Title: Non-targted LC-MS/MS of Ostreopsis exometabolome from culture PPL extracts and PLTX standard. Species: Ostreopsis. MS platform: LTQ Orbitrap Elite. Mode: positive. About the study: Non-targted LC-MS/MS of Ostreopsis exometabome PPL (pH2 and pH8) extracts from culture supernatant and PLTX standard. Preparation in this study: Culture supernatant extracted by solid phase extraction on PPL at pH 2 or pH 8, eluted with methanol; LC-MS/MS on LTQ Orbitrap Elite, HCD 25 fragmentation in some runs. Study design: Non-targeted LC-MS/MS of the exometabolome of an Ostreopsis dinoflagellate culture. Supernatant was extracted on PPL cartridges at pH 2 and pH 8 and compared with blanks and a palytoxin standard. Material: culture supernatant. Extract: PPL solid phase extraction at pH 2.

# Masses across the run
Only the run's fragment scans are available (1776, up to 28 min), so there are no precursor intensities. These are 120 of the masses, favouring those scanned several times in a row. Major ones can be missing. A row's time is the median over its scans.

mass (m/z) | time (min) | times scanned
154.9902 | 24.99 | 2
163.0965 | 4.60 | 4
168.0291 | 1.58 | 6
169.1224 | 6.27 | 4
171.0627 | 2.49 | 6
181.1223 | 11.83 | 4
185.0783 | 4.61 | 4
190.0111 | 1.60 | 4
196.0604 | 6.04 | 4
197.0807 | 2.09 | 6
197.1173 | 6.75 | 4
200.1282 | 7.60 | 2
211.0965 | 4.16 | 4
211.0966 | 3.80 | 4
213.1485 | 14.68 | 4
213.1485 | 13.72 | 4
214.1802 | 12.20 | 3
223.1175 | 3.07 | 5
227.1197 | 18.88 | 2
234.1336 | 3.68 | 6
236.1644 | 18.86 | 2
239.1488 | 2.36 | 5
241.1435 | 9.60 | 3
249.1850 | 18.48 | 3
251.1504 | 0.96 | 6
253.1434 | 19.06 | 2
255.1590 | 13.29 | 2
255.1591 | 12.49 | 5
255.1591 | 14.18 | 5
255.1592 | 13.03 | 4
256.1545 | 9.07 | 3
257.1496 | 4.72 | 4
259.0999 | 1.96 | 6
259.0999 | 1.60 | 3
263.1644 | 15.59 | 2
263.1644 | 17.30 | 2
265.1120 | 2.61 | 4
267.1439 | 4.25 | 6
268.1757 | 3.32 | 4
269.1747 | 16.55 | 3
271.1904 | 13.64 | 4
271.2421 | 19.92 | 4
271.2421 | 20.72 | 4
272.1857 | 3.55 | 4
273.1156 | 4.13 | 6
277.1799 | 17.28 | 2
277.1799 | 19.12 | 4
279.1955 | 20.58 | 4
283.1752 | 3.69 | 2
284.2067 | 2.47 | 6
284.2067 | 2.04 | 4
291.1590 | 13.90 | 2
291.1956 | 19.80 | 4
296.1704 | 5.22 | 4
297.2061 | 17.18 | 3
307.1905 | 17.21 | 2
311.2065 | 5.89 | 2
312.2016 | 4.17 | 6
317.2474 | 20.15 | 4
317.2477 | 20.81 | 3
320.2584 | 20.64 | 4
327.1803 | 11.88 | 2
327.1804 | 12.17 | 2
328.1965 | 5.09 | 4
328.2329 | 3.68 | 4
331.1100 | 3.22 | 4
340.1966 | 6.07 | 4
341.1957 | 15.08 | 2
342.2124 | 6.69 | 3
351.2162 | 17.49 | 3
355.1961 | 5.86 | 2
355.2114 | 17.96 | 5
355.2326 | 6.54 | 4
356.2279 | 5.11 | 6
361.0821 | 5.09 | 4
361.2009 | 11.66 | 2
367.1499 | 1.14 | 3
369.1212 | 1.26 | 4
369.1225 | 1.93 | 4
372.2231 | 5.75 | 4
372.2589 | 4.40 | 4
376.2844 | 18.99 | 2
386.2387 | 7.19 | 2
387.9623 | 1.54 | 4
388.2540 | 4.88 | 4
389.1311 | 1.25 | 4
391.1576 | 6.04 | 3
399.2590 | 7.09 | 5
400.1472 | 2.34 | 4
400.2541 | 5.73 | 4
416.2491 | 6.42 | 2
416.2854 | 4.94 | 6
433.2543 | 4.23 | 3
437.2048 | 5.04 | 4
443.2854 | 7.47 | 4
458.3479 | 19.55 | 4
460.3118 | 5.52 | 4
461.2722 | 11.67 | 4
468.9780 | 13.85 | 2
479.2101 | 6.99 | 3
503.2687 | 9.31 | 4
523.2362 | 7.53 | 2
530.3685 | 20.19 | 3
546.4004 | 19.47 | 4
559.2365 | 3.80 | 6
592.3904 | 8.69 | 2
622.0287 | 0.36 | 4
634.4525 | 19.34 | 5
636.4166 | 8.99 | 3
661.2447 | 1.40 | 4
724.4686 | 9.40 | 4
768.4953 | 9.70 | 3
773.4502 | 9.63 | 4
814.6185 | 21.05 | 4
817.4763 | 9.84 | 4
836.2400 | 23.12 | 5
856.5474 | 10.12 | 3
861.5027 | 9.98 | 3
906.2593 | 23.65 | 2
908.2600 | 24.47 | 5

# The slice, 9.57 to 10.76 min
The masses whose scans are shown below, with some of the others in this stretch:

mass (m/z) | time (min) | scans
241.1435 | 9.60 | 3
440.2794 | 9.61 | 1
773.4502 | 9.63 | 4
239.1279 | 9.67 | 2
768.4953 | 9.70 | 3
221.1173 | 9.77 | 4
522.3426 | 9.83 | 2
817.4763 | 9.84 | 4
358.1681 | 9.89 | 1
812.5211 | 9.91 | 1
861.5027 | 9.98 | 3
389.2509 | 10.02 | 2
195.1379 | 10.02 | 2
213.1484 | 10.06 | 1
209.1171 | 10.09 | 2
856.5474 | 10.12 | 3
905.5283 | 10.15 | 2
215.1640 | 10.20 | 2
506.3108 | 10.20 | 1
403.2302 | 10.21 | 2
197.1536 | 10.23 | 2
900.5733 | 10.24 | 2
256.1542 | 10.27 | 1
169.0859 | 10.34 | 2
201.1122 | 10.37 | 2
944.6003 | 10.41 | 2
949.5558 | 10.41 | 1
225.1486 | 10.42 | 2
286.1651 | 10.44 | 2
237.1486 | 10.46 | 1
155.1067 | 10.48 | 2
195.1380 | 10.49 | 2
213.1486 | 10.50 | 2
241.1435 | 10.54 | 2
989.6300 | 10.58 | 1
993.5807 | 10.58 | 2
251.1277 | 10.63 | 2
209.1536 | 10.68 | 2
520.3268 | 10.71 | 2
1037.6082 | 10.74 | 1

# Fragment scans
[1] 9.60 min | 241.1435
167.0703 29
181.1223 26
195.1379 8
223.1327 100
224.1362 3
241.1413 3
Ion C13H21O4+, likely [M+H]+ of C13H20O4; structure open. Estimated probability 0.98.
Fragment ions:
241.1413 = C13H21O4+ (precursor)
223.1327 = C13H19O3+ loss of H2O
195.1379 = C12H19O2+ loss of CH2O2
181.1223 = C11H17O2+ loss of C2H4O2
167.0703 = C9H11O3+ loss of C4H10O

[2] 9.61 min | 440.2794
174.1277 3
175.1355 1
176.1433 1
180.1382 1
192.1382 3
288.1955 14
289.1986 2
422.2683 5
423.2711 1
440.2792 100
The ion is C27H38NO4+. Estimated probability 0.93.
Fragment ions:
440.2792 = C27H38NO4+ (precursor)
422.2683 = C27H36NO3+ loss of H2O
288.1955 = C18H26NO2+ loss of C9H12O2
192.1382 = C12H18NO+
180.1382 = C11H18NO+
176.1433 = C12H18N+
175.1355 = C12H17N+•
174.1277 = C12H16N+

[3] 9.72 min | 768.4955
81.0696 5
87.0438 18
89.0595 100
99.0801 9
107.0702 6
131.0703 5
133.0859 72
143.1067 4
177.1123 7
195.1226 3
Ion C34H74NO17+, likely [M+NH4]+ of C34H70O17; structure open. Estimated probability 0.91. Class: Organooxygen compounds.
Fragment ions:
177.1123 = C8H17O4+
143.1067 = C8H15O2+
133.0859 = C6H13O3+
131.0703 = C6H11O3+
107.0702 = C4H11O3+
99.0801 = C6H11O+
89.0595 = C4H9O2+
87.0438 = C4H7O2+
81.0696 = C6H9+
Structure candidates for C34H70O17 [M+NH4]+, most likely first:
CCC(CO)(COCCOCCOCCOCCOCCOCCOCCO)COCCOCCOCCOCCOCCOCCOCCO (in silico) 7%
CCC(COCCOCCOCCOCCO)(COCCOCCOCCOCCOCCO)COCCOCCOCCOCCOCCO (in silico) 4%
not listed 89%

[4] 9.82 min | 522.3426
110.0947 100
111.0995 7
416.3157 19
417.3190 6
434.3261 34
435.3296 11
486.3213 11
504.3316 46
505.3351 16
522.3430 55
Tentative composition C29H48NO7+.

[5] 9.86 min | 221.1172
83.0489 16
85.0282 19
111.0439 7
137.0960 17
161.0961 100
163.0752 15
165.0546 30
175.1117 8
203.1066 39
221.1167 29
The ion is C13H17O3+. Estimated probability 1.00.
Fragment ions:
221.1167 = C13H17O3+ (precursor)
203.1066 = C13H15O2+ loss of H2O
175.1117 = C12H15O+ loss of CH2O2
165.0546 = C9H9O3+ loss of C4H8
163.0752 = C10H11O2+ loss of C3H6O
161.0961 = C11H13O+ loss of C2H4O2
137.0960 = C9H13O+ loss of C4H4O2
111.0439 = C6H7O2+ loss of C7H10O
85.0282 = C4H5O2+ loss of C9H12O
83.0489 = C5H7O+ loss of C8H10O2

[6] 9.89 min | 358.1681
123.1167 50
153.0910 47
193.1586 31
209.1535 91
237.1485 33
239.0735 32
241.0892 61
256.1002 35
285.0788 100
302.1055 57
Tentative composition C17H28NO5S+. Estimated probability 0.85.
Fragment ions:
302.1055 = C13H20NO5S+ loss of C4H8
285.0788 = C13H17O5S+ loss of C4H11N
256.1002 = C12H18NO3S+ loss of C5H10O2
241.0892 = C12H17O3S+ loss of C5H11NO2
239.0735 = C12H15O3S+ loss of C5H13NO2
237.1485 = C14H21O3+ loss of C3H7NO2S
209.1535 = C13H21O2+ loss of C4H7NO3S
193.1586 = C13H21O+ loss of C4H7NO4S
153.0910 = C9H13O2+
123.1167 = C9H15+

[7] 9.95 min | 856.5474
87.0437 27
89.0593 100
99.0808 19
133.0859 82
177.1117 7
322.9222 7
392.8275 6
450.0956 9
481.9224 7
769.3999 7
Tentative composition C38H82NO19+. Estimated probability 0.66.
Fragment ions:
177.1117 = C8H17O4+
133.0859 = C6H13O3+
99.0808 = C6H11O+
89.0593 = C4H9O2+
87.0437 = C4H7O2+
Structure candidates for C38H78O19 [M+NH4]+, most likely first:
CCC(CO)(COCCOCCOCCOCCOCCOCCOCCOCCO)COCCOCCOCCOCCOCCOCCOCCOCCO (in silico) 8%
OCCOCCOCCOCCOCCOCCOCCOCCOCCCCOCCOCCOCCOCCOCCOCCOCCOCCOCCO 4%
not listed 88%

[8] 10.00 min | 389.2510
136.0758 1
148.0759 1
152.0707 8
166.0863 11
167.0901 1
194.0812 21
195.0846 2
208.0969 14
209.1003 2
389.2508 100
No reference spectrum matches. No formula scored well. By mass alone: 166.0863 C9H12NO2+, 152.0707 C8H10NO2+.

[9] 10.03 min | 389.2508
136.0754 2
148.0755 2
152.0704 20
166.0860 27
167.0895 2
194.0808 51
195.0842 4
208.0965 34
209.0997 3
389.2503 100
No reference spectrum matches. No formula scored well. By mass alone: 166.0860 C9H12NO2+, 152.0704 C8H10NO2+.

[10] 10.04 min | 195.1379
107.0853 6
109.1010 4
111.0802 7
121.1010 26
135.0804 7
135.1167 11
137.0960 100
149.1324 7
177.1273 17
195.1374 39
The ion is C12H19O2+. Estimated probability 1.00.
Fragment ions:
195.1374 = C12H19O2+ (precursor)
177.1273 = C12H17O+ loss of H2O
149.1324 = C11H17+ loss of CH2O2
137.0960 = C9H13O+ loss of C3H6O
135.1167 = C10H15+ loss of C2H4O2
135.0804 = C9H11O+ loss of C3H8O
121.1010 = C9H13+ loss of C3H6O2
111.0802 = C7H11O+ loss of C5H8O
109.1010 = C8H13+ loss of C4H6O2
107.0853 = C8H11+ loss of C4H8O2

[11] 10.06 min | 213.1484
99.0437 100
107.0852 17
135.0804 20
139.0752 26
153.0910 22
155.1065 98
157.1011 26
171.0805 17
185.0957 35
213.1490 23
The ion is C12H21O3+. Estimated probability 0.96.
Fragment ions:
213.1490 = C12H21O3+ (precursor)
155.1065 = C9H15O2+ loss of C3H6O
153.0910 = C9H13O2+ loss of C3H8O
139.0752 = C8H11O2+ loss of C4H10O
135.0804 = C9H11O+
107.0852 = C8H11+ loss of C4H10O3
99.0437 = C5H7O2+ loss of C7H14O

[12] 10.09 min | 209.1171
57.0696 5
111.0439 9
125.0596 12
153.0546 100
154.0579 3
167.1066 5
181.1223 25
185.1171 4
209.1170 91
The ion is C12H17O3+. Estimated probability 1.00.
Fragment ions:
209.1170 = C12H17O3+ (precursor)
181.1223 = C11H17O2+ loss of CO
167.1066 = C10H15O2+ loss of C2H2O
153.0546 = C8H9O3+ loss of C4H8
125.0596 = C7H9O2+ loss of C5H8O
111.0439 = C6H7O2+ loss of C6H10O
57.0696 = C4H9+ loss of C8H8O3

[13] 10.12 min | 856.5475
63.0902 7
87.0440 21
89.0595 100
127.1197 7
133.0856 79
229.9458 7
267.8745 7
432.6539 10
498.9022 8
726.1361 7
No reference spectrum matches. No formula scored well. By mass alone: 133.0856 C6H13O3+, 89.0595 C4H9O2+, 87.0440 C4H7O2+. Often a marker: 133.0856 (polyethylene glycol unit), 89.0595 (polyethylene glycol unit); isomers are possible.

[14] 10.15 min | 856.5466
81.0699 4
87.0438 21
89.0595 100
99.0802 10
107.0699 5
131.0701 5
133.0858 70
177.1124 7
Tentative composition C38H82NO19+. Estimated probability 0.66. Class: Organooxygen compounds.
Fragment ions:
177.1124 = C8H17O4+
133.0858 = C6H13O3+
131.0701 = C6H11O3+
107.0699 = C4H11O3+
99.0802 = C6H11O+
89.0595 = C4H9O2+
87.0438 = C4H7O2+
81.0699 = C6H9+
Structure candidates for C38H78O19 [M+NH4]+, most likely first:
CCC(CO)(COCCOCCOCCOCCOCCOCCOCCOCCO)COCCOCCOCCOCCOCCOCCOCCOCCO (in silico) 8%
OCCOCCOCCOCCOCCOCCOCCOCCOCCCCOCCOCCOCCOCCOCCOCCOCCOCCOCCO 4%
not listed 88%

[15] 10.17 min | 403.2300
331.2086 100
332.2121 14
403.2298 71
Ion C18H36NaO8+, likely [M+Na]+ of C18H36O8; structure open. Estimated probability 0.85.
Fragment ions:
403.2298 = C18H36NaO8+ (precursor)
331.2086 = C15H32NaO6+ loss of C3H4O2

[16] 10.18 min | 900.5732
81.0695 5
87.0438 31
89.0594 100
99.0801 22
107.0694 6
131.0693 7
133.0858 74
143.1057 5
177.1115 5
Tentative composition C40H86NO20+. Estimated probability 0.51.
Fragment ions:
177.1115 = C8H17O4+
143.1057 = C8H15O2+
133.0858 = C6H13O3+
131.0693 = C6H11O3+
107.0694 = C4H11O3+
99.0801 = C6H11O+
89.0594 = C4H9O2+
87.0438 = C4H7O2+
81.0695 = C6H9+

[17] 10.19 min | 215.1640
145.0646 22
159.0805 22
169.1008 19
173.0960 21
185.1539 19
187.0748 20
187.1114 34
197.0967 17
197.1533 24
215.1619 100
The ion is C12H23O3+. A better scan would help confirm this.

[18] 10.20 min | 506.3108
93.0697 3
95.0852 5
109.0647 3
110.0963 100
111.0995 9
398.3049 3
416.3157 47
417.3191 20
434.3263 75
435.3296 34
Tentative composition C28H44NO7+. Estimated probability 0.68.
Fragment ions:
434.3263 = C26H44NO4+ loss of C2O3
416.3157 = C26H42NO3+ loss of C2H2O4
110.0963 = C7H12N+
95.0852 = C7H11+

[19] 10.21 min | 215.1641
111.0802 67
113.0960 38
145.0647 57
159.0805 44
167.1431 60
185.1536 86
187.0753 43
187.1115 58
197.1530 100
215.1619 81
Ion C12H23O3+, likely [M+H]+ of C12H22O3; structure open. Estimated probability 0.89.
Fragment ions:
215.1619 = C12H23O3+ (precursor)
197.1530 = C12H21O2+ loss of H2O
185.1536 = C11H21O2+ loss of CH2O
167.1431 = C11H19O+ loss of CH4O2
113.0960 = C7H13O+ loss of C5H10O2
111.0802 = C7H11O+ loss of C5H12O2

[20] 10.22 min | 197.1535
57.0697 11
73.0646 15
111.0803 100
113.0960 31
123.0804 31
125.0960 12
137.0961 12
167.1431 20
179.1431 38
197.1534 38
The ion is C12H21O2+. Estimated probability 0.99.
Fragment ions:
197.1534 = C12H21O2+ (precursor)
179.1431 = C12H19O+ loss of H2O
167.1431 = C11H19O+ loss of CH2O
137.0961 = C9H13O+ loss of C3H8O
125.0960 = C8H13O+ loss of C4H8O
123.0804 = C8H11O+ loss of C4H10O
113.0960 = C7H13O+ loss of C5H8O
111.0803 = C7H11O+ loss of C5H10O
73.0646 = C4H9O+ loss of C8H12O
57.0697 = C4H9+ loss of C8H12O2

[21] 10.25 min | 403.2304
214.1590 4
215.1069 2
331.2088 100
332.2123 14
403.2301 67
Ion C18H36NaO8+, likely [M+Na]+ of C18H36O8; structure open. Estimated probability 0.97.
Fragment ions:
403.2301 = C18H36NaO8+ (precursor)
331.2088 = C15H32NaO6+ loss of C3H4O2
Structure candidates for C18H36O8 [M+Na]+, most likely first:
CC(O)COC(C)COC(C)COC(C)COC(C)COCCC(=O)O 21%
CCC(C)COCCOCCOCCOCCOCCOCCC(=O)O 15%
CC(O)COC(C)COC(C)COC(C)COC(C)COC(C)C(=O)O (in silico) 3%
not listed 61%

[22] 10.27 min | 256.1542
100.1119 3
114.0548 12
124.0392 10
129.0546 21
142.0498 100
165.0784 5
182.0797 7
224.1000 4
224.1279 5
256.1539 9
Ion C13H22NO4+, likely [M+H]+ of C13H21NO4; structure open. Estimated probability 0.74.
Fragment ions:
256.1539 = C13H22NO4+ (precursor)
224.1279 = C12H18NO3+ loss of CH4O
142.0498 = C6H8NO3+ loss of C7H14O
129.0546 = C6H9O3+ loss of C7H13NO
124.0392 = C6H6NO2+ loss of C7H16O2
114.0548 = C5H8NO2+ loss of C8H14O2

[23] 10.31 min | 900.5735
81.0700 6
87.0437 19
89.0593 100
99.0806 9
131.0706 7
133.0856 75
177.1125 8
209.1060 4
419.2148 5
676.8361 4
Tentative composition C40H86NO20+. Estimated probability 0.51.
Fragment ions:
177.1125 = C8H17O4+
133.0856 = C6H13O3+
131.0706 = C6H11O3+
99.0806 = C6H11O+
89.0593 = C4H9O2+
87.0437 = C4H7O2+
81.0700 = C6H9+

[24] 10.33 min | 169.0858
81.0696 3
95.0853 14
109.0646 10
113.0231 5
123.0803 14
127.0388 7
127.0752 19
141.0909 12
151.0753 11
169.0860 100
The ion is C9H13O3+. Estimated probability 1.00.
Fragment ions:
169.0860 = C9H13O3+ (precursor)
151.0753 = C9H11O2+ loss of H2O
141.0909 = C8H13O2+ loss of CO
127.0752 = C7H11O2+ loss of C2H2O
127.0388 = C6H7O3+ loss of C3H6
123.0803 = C8H11O+ loss of CH2O2
113.0231 = C5H5O3+ loss of C4H8
109.0646 = C7H9O+ loss of C2H4O2
95.0853 = C7H11+ loss of C2H2O3
81.0696 = C6H9+ loss of C3H4O3

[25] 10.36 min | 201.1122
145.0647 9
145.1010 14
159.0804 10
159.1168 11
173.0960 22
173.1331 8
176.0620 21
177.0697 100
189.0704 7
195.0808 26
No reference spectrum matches. No formula scored well.

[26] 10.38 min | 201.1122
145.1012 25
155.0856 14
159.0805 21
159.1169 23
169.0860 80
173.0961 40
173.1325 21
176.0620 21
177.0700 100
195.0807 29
Tentative composition C10H17O4+. This spectrum alone may not be enough to confirm it.

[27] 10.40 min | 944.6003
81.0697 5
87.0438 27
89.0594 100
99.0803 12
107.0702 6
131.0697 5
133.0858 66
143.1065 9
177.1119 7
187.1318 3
Tentative composition C42H90NO21+. Estimated probability 0.61.
Fragment ions:
177.1119 = C8H17O4+
143.1065 = C8H15O2+
133.0858 = C6H13O3+
131.0697 = C6H11O3+
107.0702 = C4H11O3+
99.0803 = C6H11O+
89.0594 = C4H9O2+
87.0438 = C4H7O2+
81.0697 = C6H9+

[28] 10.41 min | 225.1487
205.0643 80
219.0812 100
Tentative composition C13H21O3+. A better scan would help confirm this.

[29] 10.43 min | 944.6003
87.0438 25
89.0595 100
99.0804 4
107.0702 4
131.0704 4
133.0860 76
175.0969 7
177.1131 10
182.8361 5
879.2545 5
Tentative composition C42H90NO21+. Estimated probability 0.61.
Fragment ions:
175.0969 = C8H15O4+
133.0860 = C6H13O3+
131.0704 = C6H11O3+
107.0702 = C4H11O3+
99.0804 = C6H11O+
89.0595 = C4H9O2+
87.0438 = C4H7O2+

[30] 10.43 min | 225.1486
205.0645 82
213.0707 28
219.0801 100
Tentative composition C13H21O3+. A better scan would help confirm this.

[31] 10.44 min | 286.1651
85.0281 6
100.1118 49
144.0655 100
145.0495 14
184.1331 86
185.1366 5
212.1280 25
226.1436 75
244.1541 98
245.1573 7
Ion C14H24NO5+, likely [M+H]+ of C14H23NO5; structure open. Estimated probability 0.86.
Fragment ions:
244.1541 = C12H22NO4+ loss of C2H2O
226.1436 = C12H20NO3+ loss of C2H4O2
212.1280 = C11H18NO3+ loss of C3H6O2
184.1331 = C10H18NO2+ loss of C4H6O3
145.0495 = C6H9O4+ loss of C8H15NO
144.0655 = C6H10NO3+ loss of C8H14O2
100.1118 = C6H14N+ loss of C8H10O5
85.0281 = C4H5O2+

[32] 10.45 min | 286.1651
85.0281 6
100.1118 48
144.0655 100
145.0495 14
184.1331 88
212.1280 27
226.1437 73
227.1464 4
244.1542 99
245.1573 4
Ion C14H24NO5+, likely [M+H]+ of C14H23NO5; structure open. Estimated probability 0.86.
Fragment ions:
244.1542 = C12H22NO4+ loss of C2H2O
226.1437 = C12H20NO3+ loss of C2H4O2
212.1280 = C11H18NO3+ loss of C3H6O2
184.1331 = C10H18NO2+ loss of C4H6O3
145.0495 = C6H9O4+ loss of C8H15NO
144.0655 = C6H10NO3+ loss of C8H14O2
100.1118 = C6H14N+ loss of C8H10O5
85.0281 = C4H5O2+

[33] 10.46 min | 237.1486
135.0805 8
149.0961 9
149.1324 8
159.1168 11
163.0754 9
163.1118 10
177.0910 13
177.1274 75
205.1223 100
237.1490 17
Ion C14H21O3+, likely [M+H]+ of C14H20O3; structure open. Estimated probability 0.91.
Fragment ions:
237.1490 = C14H21O3+ (precursor)
205.1223 = C13H17O2+ loss of CH4O
177.1274 = C12H17O+ loss of C2H4O2
177.0910 = C11H13O2+ loss of C3H8O
163.1118 = C11H15O+ loss of C3H6O2
163.0754 = C10H11O2+ loss of C4H10O
159.1168 = C12H15+ loss of C2H6O3
149.1324 = C11H17+ loss of C3H4O3
149.0961 = C10H13O+ loss of C4H8O2
135.0805 = C9H11O+ loss of C5H10O2

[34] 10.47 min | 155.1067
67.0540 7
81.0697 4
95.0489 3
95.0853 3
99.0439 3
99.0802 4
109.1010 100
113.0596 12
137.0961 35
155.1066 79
Ion C9H15O2+, likely [M+H]+ of C9H14O2; structure open. Estimated probability 0.96.
Fragment ions:
155.1066 = C9H15O2+ (precursor)
137.0961 = C9H13O+ loss of H2O
113.0596 = C6H9O2+ loss of C3H6
109.1010 = C8H13+ loss of CH2O2
67.0540 = C5H7+ loss of C4H8O2
Structure candidates for C9H14O2 [M+H]+, most likely first:
2-nonen-4-olide, CCCCCC1C=CC(=O)O1 43%
2-butan-2-yl-2,3-dihydropyran-6-one, CCC(C)C1CC=CC(=O)O1 5%
2-butyl-3-methyl-2H-furan-5-one, CCCCC1OC(=O)C=C1C 3%
not listed 49%

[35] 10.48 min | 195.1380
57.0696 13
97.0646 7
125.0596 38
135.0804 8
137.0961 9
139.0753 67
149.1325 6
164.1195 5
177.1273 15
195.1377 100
The ion is C12H19O2+. Estimated probability 1.00.
Fragment ions:
195.1377 = C12H19O2+ (precursor)
177.1273 = C12H17O+ loss of H2O
149.1325 = C11H17+ loss of CH2O2
139.0753 = C8H11O2+ loss of C4H8
137.0961 = C9H13O+ loss of C3H6O
135.0804 = C9H11O+ loss of C3H8O
125.0596 = C7H9O2+ loss of C5H10
97.0646 = C6H9O+ loss of C6H10O
57.0696 = C4H9+ loss of C8H10O2

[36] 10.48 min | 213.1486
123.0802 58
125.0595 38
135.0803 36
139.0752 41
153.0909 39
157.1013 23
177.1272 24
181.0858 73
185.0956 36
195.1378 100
Ion C12H21O3+, likely [M+H]+ of C12H20O3; structure open. Estimated probability 0.94.
Fragment ions:
195.1378 = C12H19O2+ loss of H2O
177.1272 = C12H17O+ loss of 2 H2O
153.0909 = C9H13O2+ loss of C3H8O
139.0752 = C8H11O2+ loss of C4H10O
135.0803 = C9H11O+
125.0595 = C7H9O2+ loss of C5H12O
123.0802 = C8H11O+ loss of C4H10O2

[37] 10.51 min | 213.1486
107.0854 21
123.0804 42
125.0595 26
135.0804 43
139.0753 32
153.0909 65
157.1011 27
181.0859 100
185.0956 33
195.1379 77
The ion is C12H21O3+. Estimated probability 0.99.
Fragment ions:
195.1379 = C12H19O2+ loss of H2O
153.0909 = C9H13O2+ loss of C3H8O
139.0753 = C8H11O2+ loss of C4H10O
135.0804 = C9H11O+
125.0595 = C7H9O2+ loss of C5H12O
123.0804 = C8H11O+ loss of C4H10O2
107.0854 = C8H11+ loss of C4H10O3
Structure candidates for C12H20O3 [M+H]+, most likely first:
5-hexyl-4-hydroxy-3,5-dimethylfuran-2-one, CCCCCCC1(C)OC(=O)C(C)=C1O 15%
Dihydrojasmonic Acid, CCCCCC1C(=O)CCC1CC(=O)O 12%
5,9-dimethyl-10,11,13-trioxatricyclo[7.2.2.01,6]tridecane, CC1CCCC23COC(C)(CCC12)OO3 3%
not listed 70%

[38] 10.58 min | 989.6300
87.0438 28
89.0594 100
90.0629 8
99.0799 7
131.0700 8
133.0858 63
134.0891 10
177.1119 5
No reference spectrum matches. No formula scored well. By mass alone: 133.0858 C6H13O3+, 131.0700 C6H11O3+, 99.0799 C6H11O+, 89.0594 C4H9O2+, 87.0438 C4H7O2+. Often a marker: 133.0858 (polyethylene glycol unit), 89.0594 (polyethylene glycol unit); isomers are possible.

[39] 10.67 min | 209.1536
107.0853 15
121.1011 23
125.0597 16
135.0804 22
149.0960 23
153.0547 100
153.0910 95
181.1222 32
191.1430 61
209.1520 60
The ion is C13H21O2+. Estimated probability 1.00.
Fragment ions:
209.1520 = C13H21O2+ (precursor)
191.1430 = C13H19O+ loss of H2O
181.1222 = C11H17O2+ loss of C2H4
153.0910 = C9H13O2+ loss of C4H8
149.0960 = C10H13O+ loss of C3H8O
135.0804 = C9H11O+ loss of C4H10O
125.0597 = C7H9O2+ loss of C6H12
121.1011 = C9H13+ loss of C4H8O2
107.0853 = C8H11+ loss of C5H10O2

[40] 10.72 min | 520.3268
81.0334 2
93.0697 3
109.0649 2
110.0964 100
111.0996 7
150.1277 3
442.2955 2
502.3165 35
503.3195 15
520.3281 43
The ion is C29H46NO7+. Estimated probability 0.94.
Fragment ions:
520.3281 = C29H46NO7+ (precursor)
502.3165 = C29H44NO6+ loss of H2O
110.0964 = C7H12N+

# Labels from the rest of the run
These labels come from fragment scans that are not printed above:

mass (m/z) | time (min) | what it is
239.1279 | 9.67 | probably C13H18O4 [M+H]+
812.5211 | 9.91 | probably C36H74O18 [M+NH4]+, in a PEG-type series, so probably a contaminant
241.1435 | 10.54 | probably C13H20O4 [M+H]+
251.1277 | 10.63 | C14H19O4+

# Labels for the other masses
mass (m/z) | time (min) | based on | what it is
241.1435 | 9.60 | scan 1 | probably C13H20O4 [M+H]+
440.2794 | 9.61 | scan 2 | C27H38NO4+
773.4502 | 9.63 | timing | probably [M+Na]+ of the molecule that gives 768.4953 (C34H70O17), in a PEG-type series, so probably a contaminant
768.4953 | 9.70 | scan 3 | probably C34H70O17 [M+NH4]+, in a PEG-type series, so probably a contaminant
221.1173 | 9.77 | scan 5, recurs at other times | C13H17O3+ (perhaps background, or a peak's tail)
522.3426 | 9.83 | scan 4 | tentatively C29H48NO7+
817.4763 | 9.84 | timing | probably [M+Na]+ of the molecule that gives 812.5211 (C36H74O18), in a PEG-type series, so probably a contaminant
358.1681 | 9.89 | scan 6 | tentatively C17H28NO5S+
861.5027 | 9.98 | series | likely a PEG-type polymer or detergent, one of a series 44.026 Da apart in neutral mass
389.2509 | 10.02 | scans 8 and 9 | not assigned
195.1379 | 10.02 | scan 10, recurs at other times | C12H19O2+ (perhaps background, or a peak's tail)
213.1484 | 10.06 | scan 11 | C12H21O3+
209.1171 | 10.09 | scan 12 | C12H17O3+
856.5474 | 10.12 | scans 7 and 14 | tentatively C38H82NO19+, in a PEG-type series, so probably a contaminant
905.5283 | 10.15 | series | likely a PEG-type polymer or detergent, one of a series 44.026 Da apart in neutral mass
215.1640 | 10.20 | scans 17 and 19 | probably C12H22O3 [M+H]+
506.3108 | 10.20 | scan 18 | tentatively C28H44NO7+
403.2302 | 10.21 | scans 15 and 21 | probably C18H36O8 [M+Na]+
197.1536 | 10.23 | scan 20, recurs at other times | C12H21O2+ (perhaps background, or a peak's tail)
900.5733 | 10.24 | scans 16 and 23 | tentatively C40H86NO20+, in a PEG-type series, so probably a contaminant
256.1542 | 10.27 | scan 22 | probably C13H21NO4 [M+H]+
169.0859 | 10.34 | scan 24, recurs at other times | C9H13O3+ (perhaps background, or a peak's tail)
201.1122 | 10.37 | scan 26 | tentatively C10H17O4+
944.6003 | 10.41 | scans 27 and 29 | tentatively C42H90NO21+, in a PEG-type series, so probably a contaminant
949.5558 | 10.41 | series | likely a PEG-type polymer or detergent, one of a series 44.026 Da apart in neutral mass
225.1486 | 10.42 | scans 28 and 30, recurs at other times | tentatively C13H21O3+ (perhaps background, or a peak's tail)
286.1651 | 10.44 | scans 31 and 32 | probably C14H23NO5 [M+H]+
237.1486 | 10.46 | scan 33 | probably C14H20O3 [M+H]+
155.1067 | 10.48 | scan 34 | probably C9H14O2 [M+H]+
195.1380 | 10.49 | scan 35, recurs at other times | C12H19O2+ (perhaps background, or a peak's tail)
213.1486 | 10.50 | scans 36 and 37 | probably C12H20O3 [M+H]+
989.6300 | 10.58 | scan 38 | not assigned
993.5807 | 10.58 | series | likely a PEG-type polymer or detergent, one of a series 44.026 Da apart in neutral mass
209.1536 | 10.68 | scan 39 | C13H21O2+
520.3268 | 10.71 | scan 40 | C29H46NO7+
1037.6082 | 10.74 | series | likely a PEG-type polymer or detergent, one of a series 44.026 Da apart in neutral mass

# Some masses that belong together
- At 9.70 min, 2 masses probably come from one molecule, C34H70O17, in a PEG-type series, so probably a contaminant: 768.4953 [M+NH4]+ and 773.4502 [M+Na]+.
- At 9.91 min, 2 masses probably come from one molecule, C36H74O18, in a PEG-type series, so probably a contaminant: 812.5211 [M+NH4]+ and 817.4763 [M+Na]+.